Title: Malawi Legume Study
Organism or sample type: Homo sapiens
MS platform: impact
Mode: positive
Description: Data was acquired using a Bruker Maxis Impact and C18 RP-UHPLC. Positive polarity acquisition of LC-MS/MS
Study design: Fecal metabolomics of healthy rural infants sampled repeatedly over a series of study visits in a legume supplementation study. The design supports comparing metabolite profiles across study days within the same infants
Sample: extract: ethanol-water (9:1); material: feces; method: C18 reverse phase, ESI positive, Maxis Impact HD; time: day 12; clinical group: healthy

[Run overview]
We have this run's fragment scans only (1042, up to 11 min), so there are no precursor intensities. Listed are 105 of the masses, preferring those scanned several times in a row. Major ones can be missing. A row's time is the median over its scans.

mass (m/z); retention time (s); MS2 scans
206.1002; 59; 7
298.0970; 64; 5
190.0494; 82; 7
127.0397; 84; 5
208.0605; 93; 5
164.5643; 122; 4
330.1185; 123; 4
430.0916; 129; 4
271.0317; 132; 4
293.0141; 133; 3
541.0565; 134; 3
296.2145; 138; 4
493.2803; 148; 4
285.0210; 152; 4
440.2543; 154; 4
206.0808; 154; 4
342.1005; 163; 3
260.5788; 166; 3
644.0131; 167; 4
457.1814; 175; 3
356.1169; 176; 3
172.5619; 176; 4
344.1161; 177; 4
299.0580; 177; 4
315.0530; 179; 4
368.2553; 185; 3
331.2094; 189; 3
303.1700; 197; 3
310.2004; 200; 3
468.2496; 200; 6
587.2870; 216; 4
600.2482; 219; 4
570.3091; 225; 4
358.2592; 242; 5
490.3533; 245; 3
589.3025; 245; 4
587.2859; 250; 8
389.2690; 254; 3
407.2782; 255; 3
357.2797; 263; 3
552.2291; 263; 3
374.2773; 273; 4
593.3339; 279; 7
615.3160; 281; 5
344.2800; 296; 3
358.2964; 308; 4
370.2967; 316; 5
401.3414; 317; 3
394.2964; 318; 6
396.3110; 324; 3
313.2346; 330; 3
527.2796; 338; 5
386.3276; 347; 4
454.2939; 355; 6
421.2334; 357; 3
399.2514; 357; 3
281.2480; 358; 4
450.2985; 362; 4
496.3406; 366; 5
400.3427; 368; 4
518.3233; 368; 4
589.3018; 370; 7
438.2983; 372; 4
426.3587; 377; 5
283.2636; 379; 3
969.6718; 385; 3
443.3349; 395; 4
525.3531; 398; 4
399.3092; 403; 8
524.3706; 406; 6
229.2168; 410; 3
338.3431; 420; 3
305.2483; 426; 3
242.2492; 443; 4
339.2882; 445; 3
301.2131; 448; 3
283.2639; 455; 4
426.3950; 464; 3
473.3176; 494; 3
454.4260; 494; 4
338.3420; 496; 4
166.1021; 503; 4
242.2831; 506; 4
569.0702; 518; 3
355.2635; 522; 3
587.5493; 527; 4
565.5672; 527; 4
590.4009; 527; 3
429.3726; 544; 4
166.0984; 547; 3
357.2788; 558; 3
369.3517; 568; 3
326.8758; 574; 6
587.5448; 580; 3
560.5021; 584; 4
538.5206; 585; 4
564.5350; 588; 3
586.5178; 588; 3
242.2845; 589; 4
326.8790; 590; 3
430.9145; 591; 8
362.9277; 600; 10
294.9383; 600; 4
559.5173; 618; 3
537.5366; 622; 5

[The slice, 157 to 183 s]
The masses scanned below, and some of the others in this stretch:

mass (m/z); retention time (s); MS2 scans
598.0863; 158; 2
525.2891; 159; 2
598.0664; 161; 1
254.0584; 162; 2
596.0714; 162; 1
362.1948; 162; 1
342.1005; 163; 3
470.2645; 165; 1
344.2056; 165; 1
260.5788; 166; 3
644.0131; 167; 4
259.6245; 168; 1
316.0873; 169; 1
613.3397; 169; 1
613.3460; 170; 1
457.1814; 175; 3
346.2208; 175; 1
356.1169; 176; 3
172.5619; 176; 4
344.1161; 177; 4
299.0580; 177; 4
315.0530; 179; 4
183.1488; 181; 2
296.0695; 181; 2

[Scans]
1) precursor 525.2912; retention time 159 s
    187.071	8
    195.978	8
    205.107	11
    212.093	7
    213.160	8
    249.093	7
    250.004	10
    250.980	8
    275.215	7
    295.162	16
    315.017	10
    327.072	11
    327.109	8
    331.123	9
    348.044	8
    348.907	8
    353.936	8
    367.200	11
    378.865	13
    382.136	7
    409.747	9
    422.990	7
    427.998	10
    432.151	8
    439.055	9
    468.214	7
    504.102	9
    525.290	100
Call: Ion formula probably C22H46NaO12+. This ion alone may not settle the call.

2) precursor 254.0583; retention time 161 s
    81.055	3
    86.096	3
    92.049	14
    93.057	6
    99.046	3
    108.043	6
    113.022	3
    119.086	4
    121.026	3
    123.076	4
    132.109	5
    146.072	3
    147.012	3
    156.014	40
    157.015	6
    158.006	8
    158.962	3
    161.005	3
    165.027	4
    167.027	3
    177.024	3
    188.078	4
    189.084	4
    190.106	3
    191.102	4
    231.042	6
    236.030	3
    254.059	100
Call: C10H12N3O3S+; most likely C10H11N3O3S as [M+H]+. No structure assigned.

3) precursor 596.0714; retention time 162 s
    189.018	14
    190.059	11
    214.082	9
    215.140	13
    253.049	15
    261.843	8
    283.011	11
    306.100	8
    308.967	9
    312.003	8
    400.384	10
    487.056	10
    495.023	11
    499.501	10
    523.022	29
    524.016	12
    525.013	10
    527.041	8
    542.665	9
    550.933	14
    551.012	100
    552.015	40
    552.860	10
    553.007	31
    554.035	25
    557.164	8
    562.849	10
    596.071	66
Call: Mass differences fit C2H7N to 551.012.

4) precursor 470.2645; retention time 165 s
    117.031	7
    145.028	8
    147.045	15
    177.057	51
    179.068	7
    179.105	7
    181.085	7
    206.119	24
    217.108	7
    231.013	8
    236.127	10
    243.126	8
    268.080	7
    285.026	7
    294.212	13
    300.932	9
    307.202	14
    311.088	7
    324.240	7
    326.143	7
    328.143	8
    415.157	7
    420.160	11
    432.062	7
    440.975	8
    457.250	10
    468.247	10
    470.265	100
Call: C26H36N3O5+; most likely C26H35N3O5 as [M+H]+. No structure assigned. A better scan would help confirm this.
Peak assignments:
- 470.265 = precursor
- 307.202 = C17H27N2O3+
- 236.127 = C13H18NO3+
- 217.108 = C10H17O5+
- 206.119 = C12H16NO2+
- 181.085 = C10H13O3+
- 179.068 = C5H11N2O5+
- 147.045 = C9H7O2+
- 145.028 = C9H5O2+

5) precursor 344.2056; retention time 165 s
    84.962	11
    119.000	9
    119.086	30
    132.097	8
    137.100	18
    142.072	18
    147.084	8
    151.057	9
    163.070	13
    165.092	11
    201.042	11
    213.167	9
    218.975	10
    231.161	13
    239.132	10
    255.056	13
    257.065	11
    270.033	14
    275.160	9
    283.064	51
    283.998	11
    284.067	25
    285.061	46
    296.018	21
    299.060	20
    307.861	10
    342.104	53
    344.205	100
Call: Fragments with one fitting formula: 119.086 C9H11+.

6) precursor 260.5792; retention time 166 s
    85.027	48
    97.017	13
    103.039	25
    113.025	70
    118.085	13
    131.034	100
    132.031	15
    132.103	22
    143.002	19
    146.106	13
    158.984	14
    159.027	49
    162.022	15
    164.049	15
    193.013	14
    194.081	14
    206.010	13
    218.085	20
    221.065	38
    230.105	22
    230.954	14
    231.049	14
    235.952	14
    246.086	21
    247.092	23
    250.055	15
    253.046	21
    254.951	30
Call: No confident match or formula.

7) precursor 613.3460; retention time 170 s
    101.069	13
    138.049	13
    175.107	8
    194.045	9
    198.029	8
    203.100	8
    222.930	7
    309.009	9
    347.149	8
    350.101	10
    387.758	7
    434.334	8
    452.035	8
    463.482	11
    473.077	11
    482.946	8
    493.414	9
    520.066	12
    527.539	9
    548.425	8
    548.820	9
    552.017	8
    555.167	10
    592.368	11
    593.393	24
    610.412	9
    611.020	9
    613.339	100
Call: Ion formula probably C26H54NaO14+. This ion alone may not settle the call.

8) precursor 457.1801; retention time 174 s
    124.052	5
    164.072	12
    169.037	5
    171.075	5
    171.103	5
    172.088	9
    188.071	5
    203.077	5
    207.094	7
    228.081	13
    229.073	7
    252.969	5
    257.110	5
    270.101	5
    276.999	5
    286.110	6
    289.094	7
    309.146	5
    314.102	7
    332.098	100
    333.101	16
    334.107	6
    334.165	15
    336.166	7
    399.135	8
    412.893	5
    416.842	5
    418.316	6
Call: Tentative formulas, best first: C24H29N2O5S+, score 0.14.

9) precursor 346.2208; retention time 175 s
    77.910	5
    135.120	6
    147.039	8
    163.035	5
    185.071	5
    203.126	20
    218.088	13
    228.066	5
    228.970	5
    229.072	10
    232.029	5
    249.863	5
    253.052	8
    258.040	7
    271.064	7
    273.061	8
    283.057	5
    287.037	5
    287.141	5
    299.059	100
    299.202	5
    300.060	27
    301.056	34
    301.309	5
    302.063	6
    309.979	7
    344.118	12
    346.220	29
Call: Ion formula probably C17H32NO6+. A better scan would help confirm this. Some main peaks are unassigned, so the spectrum may be mixed.

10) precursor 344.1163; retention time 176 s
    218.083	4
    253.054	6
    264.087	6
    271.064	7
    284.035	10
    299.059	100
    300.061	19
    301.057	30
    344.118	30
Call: Reads as metal adduct ion.

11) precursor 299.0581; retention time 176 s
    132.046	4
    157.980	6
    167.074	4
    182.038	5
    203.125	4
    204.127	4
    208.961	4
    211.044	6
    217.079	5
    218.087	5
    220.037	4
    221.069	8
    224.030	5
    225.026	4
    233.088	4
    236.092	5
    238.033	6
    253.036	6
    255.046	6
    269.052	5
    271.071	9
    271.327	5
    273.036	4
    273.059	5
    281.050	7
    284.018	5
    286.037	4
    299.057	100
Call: Ion formula probably C16H12ClN2O2+. A better scan would help confirm this.

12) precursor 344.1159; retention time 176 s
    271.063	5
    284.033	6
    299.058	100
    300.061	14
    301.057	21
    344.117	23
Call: Reads as metal adduct ion.

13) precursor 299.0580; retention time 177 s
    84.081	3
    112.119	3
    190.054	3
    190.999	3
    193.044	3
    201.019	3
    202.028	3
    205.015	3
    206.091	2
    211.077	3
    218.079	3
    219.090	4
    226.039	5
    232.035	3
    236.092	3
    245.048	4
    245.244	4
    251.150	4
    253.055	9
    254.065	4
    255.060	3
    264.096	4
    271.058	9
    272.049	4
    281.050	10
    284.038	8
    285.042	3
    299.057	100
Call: Ion formula probably C16H12ClN2O2+. A better scan would help confirm this.

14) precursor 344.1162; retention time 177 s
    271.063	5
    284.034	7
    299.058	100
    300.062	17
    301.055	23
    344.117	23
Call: Reads as metal adduct ion.

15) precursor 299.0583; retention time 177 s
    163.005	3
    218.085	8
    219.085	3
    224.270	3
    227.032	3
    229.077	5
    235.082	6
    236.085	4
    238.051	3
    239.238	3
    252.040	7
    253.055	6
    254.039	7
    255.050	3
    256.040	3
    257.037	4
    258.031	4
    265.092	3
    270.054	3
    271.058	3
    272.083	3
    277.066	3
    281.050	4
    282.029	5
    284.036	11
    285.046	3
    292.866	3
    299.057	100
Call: Ion formula probably C16H12ClN2O2+.

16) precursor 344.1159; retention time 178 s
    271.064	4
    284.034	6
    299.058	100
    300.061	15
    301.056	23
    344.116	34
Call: Reads as metal adduct ion.

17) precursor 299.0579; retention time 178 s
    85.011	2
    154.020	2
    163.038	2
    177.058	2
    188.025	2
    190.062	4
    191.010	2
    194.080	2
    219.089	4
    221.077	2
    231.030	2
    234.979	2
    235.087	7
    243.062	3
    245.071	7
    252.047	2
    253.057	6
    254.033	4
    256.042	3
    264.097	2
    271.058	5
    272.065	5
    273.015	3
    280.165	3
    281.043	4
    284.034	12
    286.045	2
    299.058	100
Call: Ion formula probably C16H12ClN2O2+.

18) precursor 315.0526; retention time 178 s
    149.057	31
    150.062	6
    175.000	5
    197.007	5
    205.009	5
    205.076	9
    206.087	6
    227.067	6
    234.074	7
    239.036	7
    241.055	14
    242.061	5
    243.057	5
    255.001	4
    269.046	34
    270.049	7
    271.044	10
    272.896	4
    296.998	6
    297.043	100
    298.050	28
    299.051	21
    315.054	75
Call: C16H12ClN2O3+; most likely C16H11ClN2O3 as [M+H]+. No structure assigned. A better scan would help confirm this.
Chance of each structure for C16H11ClN2O3 [M+H]+:
- 5-[(7-chloroquinolin-4-yl)amino]-2-hydroxybenzoic acid, O=C(O)c1cc(Nc2ccnc3cc(Cl)ccc23)ccc1O (0.30)
- not listed (0.70)
Peak assignments:
- 315.054 = precursor
- 297.043 = C16H10ClN2O2+
- 269.046 = C15H10ClN2O+
- 239.036 = C14H8ClN2+
- 205.076 = C14H9N2+

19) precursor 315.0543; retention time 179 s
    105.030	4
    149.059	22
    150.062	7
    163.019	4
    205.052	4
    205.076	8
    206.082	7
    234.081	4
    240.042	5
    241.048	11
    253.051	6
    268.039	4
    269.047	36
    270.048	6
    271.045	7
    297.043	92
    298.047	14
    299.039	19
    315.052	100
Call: Tentatively 5-[(7-chloroquinolin-4-yl)amino]-2-hydroxybenzoic acid, O=C(O)c1cc(Nc2ccnc3cc(Cl)ccc23)ccc1O (C16H11ClN2O3, [M+H]+).
Chance of each structure for C16H11ClN2O3 [M+H]+:
- 5-[(7-chloroquinolin-4-yl)amino]-2-hydroxybenzoic acid, O=C(O)c1cc(Nc2ccnc3cc(Cl)ccc23)ccc1O (0.69)
- not listed (0.31)
Peak assignments:
- 315.052 = precursor
- 297.043 = C16H10ClN2O2+
- 269.047 = C15H10ClN2O+
- 205.076 = C14H9N2+
- 149.059 = C9H9O2+
- 105.030 = C2H5N2O3+

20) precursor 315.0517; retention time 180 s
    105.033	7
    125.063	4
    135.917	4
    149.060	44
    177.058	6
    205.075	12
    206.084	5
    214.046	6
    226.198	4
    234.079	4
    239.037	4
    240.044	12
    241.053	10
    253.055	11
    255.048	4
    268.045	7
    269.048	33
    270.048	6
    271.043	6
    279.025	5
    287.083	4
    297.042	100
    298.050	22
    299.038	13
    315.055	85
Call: Tentatively 5-[(7-chloroquinolin-4-yl)amino]-2-hydroxybenzoic acid, O=C(O)c1cc(Nc2ccnc3cc(Cl)ccc23)ccc1O (C16H11ClN2O3, [M+H]+). Likely class: Quinolines and derivatives.
Chance of each structure for C16H11ClN2O3 [M+H]+:
- 5-[(7-chloroquinolin-4-yl)amino]-2-hydroxybenzoic acid, O=C(O)c1cc(Nc2ccnc3cc(Cl)ccc23)ccc1O (0.67)
- not listed (0.33)
Peak assignments:
- 315.055 = precursor
- 297.042 = C16H10ClN2O2+
- 269.048 = C15H10ClN2O+
- 253.055 = C15H10ClN2+
- 241.053 = C14H10ClN2+
- 239.037 = C14H8ClN2+
- 205.075 = C14H9N2+
- 149.060 = C9H9O2+
- 105.033 = C7H5O+

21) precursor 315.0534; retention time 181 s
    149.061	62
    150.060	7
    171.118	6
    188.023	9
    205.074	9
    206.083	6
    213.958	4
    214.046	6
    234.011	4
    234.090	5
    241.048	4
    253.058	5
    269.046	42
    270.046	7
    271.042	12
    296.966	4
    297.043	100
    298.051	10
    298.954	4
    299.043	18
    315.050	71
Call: Mass differences fit H2O to 297.043, CH2O2 to 269.046.

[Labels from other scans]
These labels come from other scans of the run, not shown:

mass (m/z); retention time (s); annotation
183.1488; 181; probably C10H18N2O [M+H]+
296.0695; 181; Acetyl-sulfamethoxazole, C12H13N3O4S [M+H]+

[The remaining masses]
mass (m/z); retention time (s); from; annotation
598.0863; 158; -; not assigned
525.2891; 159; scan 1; tentatively C22H46NaO12+
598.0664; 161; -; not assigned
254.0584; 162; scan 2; probably C10H11N3O3S [M+H]+
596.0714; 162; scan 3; not assigned
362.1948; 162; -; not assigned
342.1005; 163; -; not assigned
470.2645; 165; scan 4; probably C26H35N3O5 [M+H]+
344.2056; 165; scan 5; not assigned
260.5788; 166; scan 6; not assigned
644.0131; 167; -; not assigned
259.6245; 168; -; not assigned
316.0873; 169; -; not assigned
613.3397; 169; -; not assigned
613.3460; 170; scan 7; tentatively C26H54NaO14+
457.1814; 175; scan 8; not assigned
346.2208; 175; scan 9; tentatively C17H32NO6+ (the spectrum may be mixed)
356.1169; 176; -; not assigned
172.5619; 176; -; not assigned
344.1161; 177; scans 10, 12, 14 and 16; probably a metal adduct ion
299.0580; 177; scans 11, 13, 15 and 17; tentatively C16H12ClN2O2+
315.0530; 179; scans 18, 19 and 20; tentatively 5-[(7-chloroquinolin-4-yl)amino]-2-hydroxybenzoic acid, C16H11ClN2O3 [M+H]+